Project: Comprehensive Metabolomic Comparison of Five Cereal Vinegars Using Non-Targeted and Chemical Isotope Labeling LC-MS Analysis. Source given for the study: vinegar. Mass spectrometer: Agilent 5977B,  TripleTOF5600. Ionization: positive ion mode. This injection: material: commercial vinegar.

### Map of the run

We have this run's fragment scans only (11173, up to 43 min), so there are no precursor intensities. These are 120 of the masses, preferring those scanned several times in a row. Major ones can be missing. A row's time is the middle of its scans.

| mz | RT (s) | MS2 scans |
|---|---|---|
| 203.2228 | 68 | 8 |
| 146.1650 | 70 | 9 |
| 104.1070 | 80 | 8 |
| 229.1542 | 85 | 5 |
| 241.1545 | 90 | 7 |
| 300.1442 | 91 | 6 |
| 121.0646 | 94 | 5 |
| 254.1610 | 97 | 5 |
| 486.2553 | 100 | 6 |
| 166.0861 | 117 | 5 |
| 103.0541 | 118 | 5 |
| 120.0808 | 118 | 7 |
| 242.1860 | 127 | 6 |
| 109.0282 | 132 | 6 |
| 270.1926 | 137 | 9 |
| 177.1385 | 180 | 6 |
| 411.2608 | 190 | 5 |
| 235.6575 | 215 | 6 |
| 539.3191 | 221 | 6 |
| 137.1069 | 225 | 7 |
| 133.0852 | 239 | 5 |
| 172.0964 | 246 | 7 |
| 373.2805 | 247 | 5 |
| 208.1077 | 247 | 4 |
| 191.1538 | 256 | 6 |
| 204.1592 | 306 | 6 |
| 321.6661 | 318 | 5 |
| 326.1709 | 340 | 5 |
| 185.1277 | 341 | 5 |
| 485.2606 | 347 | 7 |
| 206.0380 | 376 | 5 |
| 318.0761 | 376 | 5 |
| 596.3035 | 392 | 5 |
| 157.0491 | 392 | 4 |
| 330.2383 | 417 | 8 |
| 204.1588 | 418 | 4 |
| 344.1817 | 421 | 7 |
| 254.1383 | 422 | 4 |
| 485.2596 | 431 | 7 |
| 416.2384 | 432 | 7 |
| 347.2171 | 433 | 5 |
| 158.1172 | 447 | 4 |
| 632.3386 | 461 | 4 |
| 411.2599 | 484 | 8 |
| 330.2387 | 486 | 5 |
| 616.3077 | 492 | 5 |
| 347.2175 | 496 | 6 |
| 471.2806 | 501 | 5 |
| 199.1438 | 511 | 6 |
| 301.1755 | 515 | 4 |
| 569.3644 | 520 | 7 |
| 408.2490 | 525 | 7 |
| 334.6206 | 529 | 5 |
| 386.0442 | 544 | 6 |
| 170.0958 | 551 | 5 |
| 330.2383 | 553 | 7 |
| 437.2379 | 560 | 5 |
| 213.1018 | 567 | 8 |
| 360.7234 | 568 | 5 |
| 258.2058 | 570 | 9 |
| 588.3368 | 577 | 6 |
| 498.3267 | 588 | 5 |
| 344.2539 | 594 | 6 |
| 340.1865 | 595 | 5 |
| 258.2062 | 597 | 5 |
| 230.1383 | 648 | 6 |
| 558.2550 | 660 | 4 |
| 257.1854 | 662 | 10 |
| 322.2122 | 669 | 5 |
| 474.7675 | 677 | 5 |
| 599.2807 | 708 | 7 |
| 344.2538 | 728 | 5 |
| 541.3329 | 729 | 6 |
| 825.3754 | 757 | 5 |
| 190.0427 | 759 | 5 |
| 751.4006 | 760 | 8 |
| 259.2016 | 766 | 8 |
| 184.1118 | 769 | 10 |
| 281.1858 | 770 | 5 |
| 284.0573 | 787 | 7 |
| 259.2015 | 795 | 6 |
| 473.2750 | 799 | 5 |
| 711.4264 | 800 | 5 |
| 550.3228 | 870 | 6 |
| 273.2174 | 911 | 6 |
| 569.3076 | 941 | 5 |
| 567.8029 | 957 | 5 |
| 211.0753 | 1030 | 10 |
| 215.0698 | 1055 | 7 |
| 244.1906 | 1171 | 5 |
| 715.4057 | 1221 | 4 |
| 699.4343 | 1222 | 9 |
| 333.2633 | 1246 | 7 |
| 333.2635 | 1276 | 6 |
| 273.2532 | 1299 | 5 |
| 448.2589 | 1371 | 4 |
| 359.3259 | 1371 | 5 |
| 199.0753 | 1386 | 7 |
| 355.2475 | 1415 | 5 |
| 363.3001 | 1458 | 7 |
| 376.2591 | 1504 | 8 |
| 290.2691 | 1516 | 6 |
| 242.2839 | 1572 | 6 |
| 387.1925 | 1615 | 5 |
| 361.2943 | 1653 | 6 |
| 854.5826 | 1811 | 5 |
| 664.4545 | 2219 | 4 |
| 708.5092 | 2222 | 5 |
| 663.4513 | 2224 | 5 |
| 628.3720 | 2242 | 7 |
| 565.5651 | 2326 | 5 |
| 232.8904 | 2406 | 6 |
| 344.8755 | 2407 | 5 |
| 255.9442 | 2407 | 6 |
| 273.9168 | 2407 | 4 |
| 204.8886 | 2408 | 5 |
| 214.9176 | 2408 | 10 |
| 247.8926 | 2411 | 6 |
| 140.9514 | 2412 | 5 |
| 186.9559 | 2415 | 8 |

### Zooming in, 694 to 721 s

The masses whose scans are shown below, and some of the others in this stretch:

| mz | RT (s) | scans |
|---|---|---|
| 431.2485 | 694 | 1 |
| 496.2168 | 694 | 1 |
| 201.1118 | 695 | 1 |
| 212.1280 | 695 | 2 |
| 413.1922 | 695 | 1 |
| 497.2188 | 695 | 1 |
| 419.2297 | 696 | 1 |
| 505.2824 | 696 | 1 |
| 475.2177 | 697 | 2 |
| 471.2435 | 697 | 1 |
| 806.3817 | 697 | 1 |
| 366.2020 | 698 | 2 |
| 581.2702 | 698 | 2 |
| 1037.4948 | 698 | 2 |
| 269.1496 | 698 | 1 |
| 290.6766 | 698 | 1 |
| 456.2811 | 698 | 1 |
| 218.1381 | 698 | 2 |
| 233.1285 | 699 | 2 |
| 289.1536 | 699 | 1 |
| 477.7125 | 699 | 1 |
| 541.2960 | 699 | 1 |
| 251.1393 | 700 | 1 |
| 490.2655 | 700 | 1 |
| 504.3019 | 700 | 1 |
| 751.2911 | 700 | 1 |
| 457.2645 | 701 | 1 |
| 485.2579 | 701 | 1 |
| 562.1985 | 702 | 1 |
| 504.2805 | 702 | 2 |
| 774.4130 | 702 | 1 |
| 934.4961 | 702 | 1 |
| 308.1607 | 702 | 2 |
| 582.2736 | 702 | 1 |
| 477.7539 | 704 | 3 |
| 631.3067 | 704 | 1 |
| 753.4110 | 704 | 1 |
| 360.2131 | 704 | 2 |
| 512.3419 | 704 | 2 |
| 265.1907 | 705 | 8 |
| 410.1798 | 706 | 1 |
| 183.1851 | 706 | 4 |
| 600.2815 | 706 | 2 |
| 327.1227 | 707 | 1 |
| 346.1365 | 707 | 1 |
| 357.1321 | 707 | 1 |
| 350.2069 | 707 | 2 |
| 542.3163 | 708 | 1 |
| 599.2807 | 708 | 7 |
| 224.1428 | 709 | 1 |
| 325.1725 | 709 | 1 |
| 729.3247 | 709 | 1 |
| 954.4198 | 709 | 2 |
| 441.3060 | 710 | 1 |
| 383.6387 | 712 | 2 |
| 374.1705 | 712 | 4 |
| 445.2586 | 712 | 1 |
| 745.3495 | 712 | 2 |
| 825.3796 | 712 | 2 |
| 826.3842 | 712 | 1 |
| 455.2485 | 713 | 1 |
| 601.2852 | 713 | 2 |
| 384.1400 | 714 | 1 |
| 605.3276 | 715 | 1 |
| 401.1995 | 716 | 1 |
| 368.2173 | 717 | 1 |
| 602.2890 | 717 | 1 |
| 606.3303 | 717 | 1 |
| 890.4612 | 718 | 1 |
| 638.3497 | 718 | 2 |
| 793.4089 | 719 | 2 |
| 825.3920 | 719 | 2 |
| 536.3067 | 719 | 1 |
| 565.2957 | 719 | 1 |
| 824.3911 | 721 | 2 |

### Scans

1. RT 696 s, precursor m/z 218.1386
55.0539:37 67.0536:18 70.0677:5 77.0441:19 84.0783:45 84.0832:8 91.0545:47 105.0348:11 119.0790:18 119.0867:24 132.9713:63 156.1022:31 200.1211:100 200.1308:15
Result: Tentative composition C10H20NO4+. The call may need more than this one scan.

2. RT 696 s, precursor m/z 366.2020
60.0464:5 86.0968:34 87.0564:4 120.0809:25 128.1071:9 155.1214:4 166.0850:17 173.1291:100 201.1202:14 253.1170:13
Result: C18H28N3O5+; most likely C18H27N3O5 as [M+H]+. No structure assigned. Estimated probability 0.94. Likely class: Polypeptides.
Peak formulas, by exact mass: 86.0968: C5H12N+; 87.0564: C3H7N2O+; 120.0809: C8H10N+; 128.1071: C7H14NO+; 173.1291: C8H17N2O2+; 253.1170: C12H17N2O4+
Structure candidates for C18H27N3O5 [M+H]+, most likely first: Ile-Ser-Phe, CCC(C)C(N)C(=O)NC(CO)C(=O)NC(Cc1ccccc1)C(=O)O 0.50; Leu-Ser-Phe, CC(C)CC(N)C(=O)NC(CO)C(=O)NC(Cc1ccccc1)C(=O)O 0.12; none of these 0.38

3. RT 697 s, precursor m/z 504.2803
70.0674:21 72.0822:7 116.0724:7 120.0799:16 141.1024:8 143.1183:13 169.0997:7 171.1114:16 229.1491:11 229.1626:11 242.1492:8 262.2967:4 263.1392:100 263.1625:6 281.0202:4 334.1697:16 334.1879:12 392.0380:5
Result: C25H38N5O6+; most likely C25H37N5O6 as [M+H]+. No structure assigned. Estimated probability 0.91.
Peak formulas, by exact mass: 120.0799: C8H10N+; 141.1024: C7H13N2O+; 143.1183: C7H15N2O+; 242.1492: C11H20N3O3+; 263.1392: C14H19N2O3+; 334.1879: C16H24N5O3+

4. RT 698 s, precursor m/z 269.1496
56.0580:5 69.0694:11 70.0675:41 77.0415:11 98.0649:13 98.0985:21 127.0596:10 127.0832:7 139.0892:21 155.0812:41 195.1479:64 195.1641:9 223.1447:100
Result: Neutral losses: CH2O2 to 223.1447. By mass alone: 69.0694 C5H9+.

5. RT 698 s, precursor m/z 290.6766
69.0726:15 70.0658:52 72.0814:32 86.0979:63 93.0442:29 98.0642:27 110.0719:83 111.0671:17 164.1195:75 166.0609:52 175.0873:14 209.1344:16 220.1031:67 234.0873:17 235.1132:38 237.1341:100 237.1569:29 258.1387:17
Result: By mass alone: 72.0814 C4H10N+, 70.0658 C4H8N+.

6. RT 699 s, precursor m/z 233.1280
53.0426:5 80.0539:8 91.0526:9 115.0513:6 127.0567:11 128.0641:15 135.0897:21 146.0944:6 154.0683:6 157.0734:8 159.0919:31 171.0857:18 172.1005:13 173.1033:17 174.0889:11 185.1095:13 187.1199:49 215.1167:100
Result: Tentative composition C13H17N2O2+. The call may need more than this one scan.

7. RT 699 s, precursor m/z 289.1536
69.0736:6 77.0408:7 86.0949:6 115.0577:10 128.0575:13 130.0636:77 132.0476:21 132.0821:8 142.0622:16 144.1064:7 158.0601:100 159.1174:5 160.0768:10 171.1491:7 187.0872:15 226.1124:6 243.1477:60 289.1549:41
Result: C16H21N2O3+; most likely C16H20N2O3 as [M+H]+. No structure assigned. Estimated probability 0.93. Likely class: Carboxylic acids and derivatives.
Peak formulas, by exact mass: 132.0821: C9H10N+; 158.0601: C10H8NO+; 159.1174: C12H15+; 160.0768: C10H10NO+; 187.0872: C11H11N2O+; 243.1477: C15H19N2O+ loss of CH2O2; 289.1549: C16H21N2O3+ precursor
Structure candidates for C16H20N2O3 [M+H]+, most likely first: CC(C)CC1NC(C(=O)O)CC12C(=O)Nc1ccccc12 (in silico) 0.18; none of these 0.82

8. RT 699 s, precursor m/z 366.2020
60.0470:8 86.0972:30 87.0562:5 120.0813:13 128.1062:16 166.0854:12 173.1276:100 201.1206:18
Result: Tentatively Ser-Leu-Phe, CC(C)CC(NC(=O)C(N)CO)C(=O)NC(Cc1ccccc1)C(=O)O or a related isomer (C18H27N3O5, [M+H]+). Estimated probability 0.53. Likely class: Polypeptides.
Peak formulas, by exact mass: 86.0972: C5H12N+; 87.0562: C3H7N2O+; 120.0813: C8H10N+; 128.1062: C7H14NO+; 166.0854: C9H12NO2+; 173.1276: C8H17N2O2+
Structure candidates for C18H27N3O5 [M+H]+, most likely first: Ser-Leu-Phe, CC(C)CC(NC(=O)C(N)CO)C(=O)NC(Cc1ccccc1)C(=O)O 0.14; Ser-Ile-Phe, CCC(C)C(NC(=O)C(N)CO)C(=O)NC(Cc1ccccc1)C(=O)O 0.07; none of these 0.79

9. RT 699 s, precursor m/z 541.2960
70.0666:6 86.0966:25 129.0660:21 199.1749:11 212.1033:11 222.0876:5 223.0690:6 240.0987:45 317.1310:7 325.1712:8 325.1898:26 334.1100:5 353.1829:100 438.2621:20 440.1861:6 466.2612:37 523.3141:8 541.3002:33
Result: C24H41N6O8+; most likely C24H40N6O8 as [M+H]+. No structure assigned. Estimated probability 0.93.
Peak formulas, by exact mass: 86.0966: C5H12N+; 129.0660: C5H9N2O2+; 212.1033: C9H14N3O3+; 222.0876: C10H12N3O3+; 240.0987: C10H14N3O4+; 325.1712: C11H25N4O7+; 353.1829: C16H25N4O5+; 438.2621: C22H36N3O6+; 541.3002: C24H41N6O8+ precursor

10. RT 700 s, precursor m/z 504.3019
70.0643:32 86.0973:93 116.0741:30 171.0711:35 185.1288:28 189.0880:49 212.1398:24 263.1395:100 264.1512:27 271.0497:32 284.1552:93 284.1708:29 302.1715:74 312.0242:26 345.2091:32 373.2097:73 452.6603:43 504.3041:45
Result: Tentative composition C22H42N5O8+. Estimated probability 0.57.
Peak formulas, by exact mass: 70.0643: C4H8N+; 86.0973: C5H12N+; 185.1288: C9H17N2O2+; 189.0880: C7H13N2O4+; 212.1398: C10H18N3O2+; 263.1395: C14H19N2O3+; 284.1552: C8H22N5O6+; 302.1715: C13H24N3O5+; 373.2097: C16H29N4O6+; 504.3041: C22H42N5O8+ precursor

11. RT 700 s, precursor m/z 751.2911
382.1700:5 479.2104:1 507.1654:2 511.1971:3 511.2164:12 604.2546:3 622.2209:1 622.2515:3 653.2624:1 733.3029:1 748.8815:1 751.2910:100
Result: Neutral losses: C5H7NO3 to 622.2515. Ranked ion formulas (unconfirmed): C38H48NaO14+, score 0.10.

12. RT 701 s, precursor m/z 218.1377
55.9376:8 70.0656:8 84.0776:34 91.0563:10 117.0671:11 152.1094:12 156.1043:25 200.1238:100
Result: Tentative composition C10H20NO4+. The call may need more than this one scan.

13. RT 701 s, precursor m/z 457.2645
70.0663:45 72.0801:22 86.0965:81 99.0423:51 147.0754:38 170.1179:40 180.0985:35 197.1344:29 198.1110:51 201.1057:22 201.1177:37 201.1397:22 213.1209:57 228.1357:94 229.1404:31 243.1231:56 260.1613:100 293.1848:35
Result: By mass alone: 86.0965 C5H12N+, 72.0801 C4H10N+, 70.0663 C4H8N+.

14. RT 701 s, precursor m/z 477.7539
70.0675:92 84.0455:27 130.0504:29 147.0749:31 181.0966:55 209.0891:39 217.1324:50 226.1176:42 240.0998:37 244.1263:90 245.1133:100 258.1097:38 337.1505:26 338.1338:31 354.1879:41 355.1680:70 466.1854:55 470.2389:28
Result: By mass alone: 130.0504 C5H8NO3+, 84.0455 C4H6NO+.

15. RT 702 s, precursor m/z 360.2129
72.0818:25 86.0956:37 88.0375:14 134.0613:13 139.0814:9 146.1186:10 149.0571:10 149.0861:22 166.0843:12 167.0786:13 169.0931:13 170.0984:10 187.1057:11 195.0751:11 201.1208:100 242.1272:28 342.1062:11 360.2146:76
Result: Tentative composition C16H30N3O6+. The call may need more than this one scan.

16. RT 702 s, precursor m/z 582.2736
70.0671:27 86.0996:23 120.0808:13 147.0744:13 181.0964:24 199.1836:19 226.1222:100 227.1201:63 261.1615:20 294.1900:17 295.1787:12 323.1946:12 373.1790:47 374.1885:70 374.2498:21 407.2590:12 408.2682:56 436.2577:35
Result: C29H37N6O7+; most likely C29H36N6O7 as [M+H]+. No structure assigned. What was isolated is the M+1 isotope of that ion. Estimated probability 0.87.

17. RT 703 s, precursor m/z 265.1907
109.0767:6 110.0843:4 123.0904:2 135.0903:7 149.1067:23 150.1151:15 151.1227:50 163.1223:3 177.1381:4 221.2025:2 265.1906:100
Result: The ion is C15H25N2O2+. Estimated probability 1.00. Likely class: Carboxylic acids and derivatives.
Peak formulas, by exact mass: 109.0767: C6H9N2+; 149.1067: C9H13N2+; 150.1151: C9H14N2+•; 151.1227: C9H15N2+; 163.1223: C10H15N2+; 177.1381: C11H17N2+ loss of C4H8O2; 221.2025: C14H25N2+ loss of CO2; 265.1906: C15H25N2O2+ precursor

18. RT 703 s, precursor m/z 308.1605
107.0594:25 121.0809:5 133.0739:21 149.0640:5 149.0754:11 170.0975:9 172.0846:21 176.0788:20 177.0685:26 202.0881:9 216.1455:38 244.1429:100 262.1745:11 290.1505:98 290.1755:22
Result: C15H22N3O4+; most likely C15H21N3O4 as [M+H]+. No structure assigned. Estimated probability 0.81. Likely class: Carboxylic acids and derivatives.
Peak formulas, by exact mass: 107.0594: C6H7N2+; 170.0975: C12H12N+; 290.1505: C15H20N3O3+ loss of H2O

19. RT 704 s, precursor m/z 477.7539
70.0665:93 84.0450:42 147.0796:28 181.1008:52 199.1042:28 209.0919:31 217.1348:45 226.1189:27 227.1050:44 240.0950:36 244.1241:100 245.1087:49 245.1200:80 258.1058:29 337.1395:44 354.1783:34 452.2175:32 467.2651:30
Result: By mass alone: 84.0450 C4H6NO+.

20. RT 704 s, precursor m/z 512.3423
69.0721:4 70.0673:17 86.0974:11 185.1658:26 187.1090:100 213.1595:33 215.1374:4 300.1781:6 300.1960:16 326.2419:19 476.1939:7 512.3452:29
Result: C25H46N5O6+; most likely C25H45N5O6 as [M+H]+. No structure assigned. Estimated probability 0.98. Likely class: Polypeptides.
Peak formulas, by exact mass: 86.0974: C5H12N+; 185.1658: C10H21N2O+; 187.1090: C8H15N2O3+; 213.1595: C11H21N2O2+; 512.3452: C25H46N5O6+ precursor

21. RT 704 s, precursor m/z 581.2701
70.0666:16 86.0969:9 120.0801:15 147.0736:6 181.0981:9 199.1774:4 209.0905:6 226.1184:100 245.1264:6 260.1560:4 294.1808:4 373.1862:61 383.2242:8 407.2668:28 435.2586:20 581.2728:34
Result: C29H37N6O7+; most likely C29H36N6O7 as [M+H]+. No structure assigned. Estimated probability 0.94.
Peak formulas, by exact mass: 86.0969: C5H12N+; 120.0801: C8H10N+; 181.0981: C9H13N2O2+; 226.1184: C10H16N3O3+; 294.1808: C15H24N3O3+; 581.2728: C29H37N6O7+ precursor

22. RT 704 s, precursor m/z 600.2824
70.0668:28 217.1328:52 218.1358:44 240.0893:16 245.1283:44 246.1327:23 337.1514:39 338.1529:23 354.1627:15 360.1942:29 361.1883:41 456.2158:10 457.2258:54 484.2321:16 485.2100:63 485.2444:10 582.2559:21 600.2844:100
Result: C29H39N6O8+; most likely C29H38N6O8 as [M+H]+. No structure assigned. What was isolated is the M+1 isotope of that ion. Estimated probability 0.80.

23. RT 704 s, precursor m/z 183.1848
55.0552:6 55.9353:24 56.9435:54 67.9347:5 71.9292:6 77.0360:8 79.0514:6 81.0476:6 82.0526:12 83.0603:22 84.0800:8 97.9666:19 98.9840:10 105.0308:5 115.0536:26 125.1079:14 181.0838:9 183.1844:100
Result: By mass alone: 125.1079 C7H13N2+, 84.0800 C5H10N+, 83.0603 C4H7N2+, 55.0552 C4H7+.

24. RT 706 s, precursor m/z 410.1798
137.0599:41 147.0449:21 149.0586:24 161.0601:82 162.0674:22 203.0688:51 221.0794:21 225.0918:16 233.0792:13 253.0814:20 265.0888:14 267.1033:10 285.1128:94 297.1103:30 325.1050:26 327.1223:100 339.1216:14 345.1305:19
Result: C20H28NO8+; most likely C20H24O8 as [M+NH4]+. No structure assigned. Estimated probability 0.98.
Peak formulas, by exact mass: 137.0599: C8H9O2+; 147.0449: C9H7O2+; 161.0601: C10H9O2+; 162.0674: C10H10O2+•; 225.0918: C15H13O2+; 267.1033: C17H15O3+; 285.1128: C17H17O4+; 297.1103: C18H17O4+; 327.1223: C19H19O5+; 339.1216: C20H19O5+

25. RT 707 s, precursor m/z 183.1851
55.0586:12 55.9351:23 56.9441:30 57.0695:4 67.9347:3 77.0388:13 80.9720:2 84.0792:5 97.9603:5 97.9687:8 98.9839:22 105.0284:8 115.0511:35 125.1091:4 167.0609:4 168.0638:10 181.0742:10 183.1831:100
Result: By mass alone: 57.0695 C4H9+.

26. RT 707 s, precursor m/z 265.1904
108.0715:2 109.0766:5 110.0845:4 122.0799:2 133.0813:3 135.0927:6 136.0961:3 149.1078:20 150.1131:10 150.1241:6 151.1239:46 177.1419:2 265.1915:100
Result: By mass alone: 151.1239 C9H15N2+, 109.0766 C6H9N2+. Ranked ion formulas (unconfirmed): C15H25N2O2+, score 0.33.

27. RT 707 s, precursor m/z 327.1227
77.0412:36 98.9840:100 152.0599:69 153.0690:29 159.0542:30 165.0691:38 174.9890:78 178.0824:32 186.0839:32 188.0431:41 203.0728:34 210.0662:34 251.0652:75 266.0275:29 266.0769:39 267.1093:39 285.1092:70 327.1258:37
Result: Neutral losses: C6H10O5 to 165.0691.

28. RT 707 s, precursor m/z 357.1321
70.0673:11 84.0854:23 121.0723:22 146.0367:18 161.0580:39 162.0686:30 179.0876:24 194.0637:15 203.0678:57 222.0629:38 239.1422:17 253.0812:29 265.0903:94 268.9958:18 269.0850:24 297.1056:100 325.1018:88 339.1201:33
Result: Unknown.

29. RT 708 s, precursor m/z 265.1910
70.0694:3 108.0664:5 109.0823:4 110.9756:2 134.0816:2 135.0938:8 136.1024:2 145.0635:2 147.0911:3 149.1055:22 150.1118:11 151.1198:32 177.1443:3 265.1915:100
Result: No annotation.

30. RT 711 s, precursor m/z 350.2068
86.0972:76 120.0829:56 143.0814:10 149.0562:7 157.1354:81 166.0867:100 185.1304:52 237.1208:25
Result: Tentative composition C18H28N3O4+. The call may need more than this one scan. Much of the strong signal is not assigned to this ion.

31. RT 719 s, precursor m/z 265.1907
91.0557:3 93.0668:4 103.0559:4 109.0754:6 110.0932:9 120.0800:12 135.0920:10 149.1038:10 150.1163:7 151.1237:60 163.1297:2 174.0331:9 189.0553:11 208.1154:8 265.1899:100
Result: By mass alone: 151.1237 C9H15N2+. Ranked ion formulas (unconfirmed): C15H25N2O2+, score 0.34.

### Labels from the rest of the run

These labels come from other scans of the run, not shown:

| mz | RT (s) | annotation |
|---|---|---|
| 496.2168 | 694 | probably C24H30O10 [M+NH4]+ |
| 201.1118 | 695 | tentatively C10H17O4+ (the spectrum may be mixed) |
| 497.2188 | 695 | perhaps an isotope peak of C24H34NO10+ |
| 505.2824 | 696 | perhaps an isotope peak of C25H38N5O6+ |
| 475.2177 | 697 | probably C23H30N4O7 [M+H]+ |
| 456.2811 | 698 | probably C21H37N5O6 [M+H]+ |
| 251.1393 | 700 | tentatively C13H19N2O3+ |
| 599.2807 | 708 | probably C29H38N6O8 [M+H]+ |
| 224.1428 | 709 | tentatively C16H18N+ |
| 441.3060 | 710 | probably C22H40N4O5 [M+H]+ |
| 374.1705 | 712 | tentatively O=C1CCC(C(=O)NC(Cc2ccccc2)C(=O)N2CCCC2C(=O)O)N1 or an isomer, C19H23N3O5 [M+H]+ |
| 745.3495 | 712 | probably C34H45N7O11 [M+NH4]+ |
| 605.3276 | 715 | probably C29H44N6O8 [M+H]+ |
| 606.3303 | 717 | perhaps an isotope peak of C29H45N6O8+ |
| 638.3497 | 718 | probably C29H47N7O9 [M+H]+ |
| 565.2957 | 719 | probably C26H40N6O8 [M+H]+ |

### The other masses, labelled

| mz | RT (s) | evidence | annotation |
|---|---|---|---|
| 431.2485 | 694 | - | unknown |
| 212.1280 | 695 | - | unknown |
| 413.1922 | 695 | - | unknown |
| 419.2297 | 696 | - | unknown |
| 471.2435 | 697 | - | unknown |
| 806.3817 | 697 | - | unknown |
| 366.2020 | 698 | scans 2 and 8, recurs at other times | tentatively Ser-Leu-Phe or an isomer, C18H27N3O5 [M+H]+ (perhaps background, or a peak's tail) |
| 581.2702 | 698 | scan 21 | probably C29H36N6O7 [M+H]+ |
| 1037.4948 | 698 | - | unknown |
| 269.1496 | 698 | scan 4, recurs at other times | unknown (perhaps background, or a peak's tail) |
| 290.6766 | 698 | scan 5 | unknown |
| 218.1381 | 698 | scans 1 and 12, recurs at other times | tentatively C10H20NO4+ (perhaps background, or a peak's tail) |
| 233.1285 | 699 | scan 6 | tentatively C13H17N2O2+ |
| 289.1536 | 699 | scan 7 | probably C16H20N2O3 [M+H]+ |
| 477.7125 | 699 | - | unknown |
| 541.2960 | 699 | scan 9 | probably C24H40N6O8 [M+H]+ |
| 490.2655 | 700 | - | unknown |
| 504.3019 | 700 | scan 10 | tentatively C22H42N5O8+ |
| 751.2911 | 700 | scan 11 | unknown |
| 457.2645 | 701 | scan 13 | unknown |
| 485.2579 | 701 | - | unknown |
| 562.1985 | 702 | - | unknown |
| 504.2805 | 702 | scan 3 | probably C25H37N5O6 [M+H]+ |
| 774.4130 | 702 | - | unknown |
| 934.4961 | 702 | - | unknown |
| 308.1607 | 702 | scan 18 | probably C15H21N3O4 [M+H]+ |
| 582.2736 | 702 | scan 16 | perhaps an isotope peak of C29H37N6O7+ |
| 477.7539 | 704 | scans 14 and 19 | unknown |
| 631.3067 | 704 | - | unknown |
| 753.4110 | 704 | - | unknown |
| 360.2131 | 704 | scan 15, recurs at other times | tentatively C16H30N3O6+ (perhaps background, or a peak's tail) |
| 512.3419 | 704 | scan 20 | probably C25H45N5O6 [M+H]+ |
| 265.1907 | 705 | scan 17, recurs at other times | C15H25N2O2+ (perhaps background, or a peak's tail) |
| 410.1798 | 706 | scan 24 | probably C20H24O8 [M+NH4]+ |
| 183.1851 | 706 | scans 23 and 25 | unknown |
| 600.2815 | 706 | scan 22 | perhaps an isotope peak of C29H39N6O8+ |
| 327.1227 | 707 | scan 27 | unknown |
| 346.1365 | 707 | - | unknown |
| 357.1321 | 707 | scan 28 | unknown |
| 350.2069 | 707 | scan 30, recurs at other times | tentatively C18H28N3O4+ (the spectrum may be mixed) (perhaps background, or a peak's tail) |
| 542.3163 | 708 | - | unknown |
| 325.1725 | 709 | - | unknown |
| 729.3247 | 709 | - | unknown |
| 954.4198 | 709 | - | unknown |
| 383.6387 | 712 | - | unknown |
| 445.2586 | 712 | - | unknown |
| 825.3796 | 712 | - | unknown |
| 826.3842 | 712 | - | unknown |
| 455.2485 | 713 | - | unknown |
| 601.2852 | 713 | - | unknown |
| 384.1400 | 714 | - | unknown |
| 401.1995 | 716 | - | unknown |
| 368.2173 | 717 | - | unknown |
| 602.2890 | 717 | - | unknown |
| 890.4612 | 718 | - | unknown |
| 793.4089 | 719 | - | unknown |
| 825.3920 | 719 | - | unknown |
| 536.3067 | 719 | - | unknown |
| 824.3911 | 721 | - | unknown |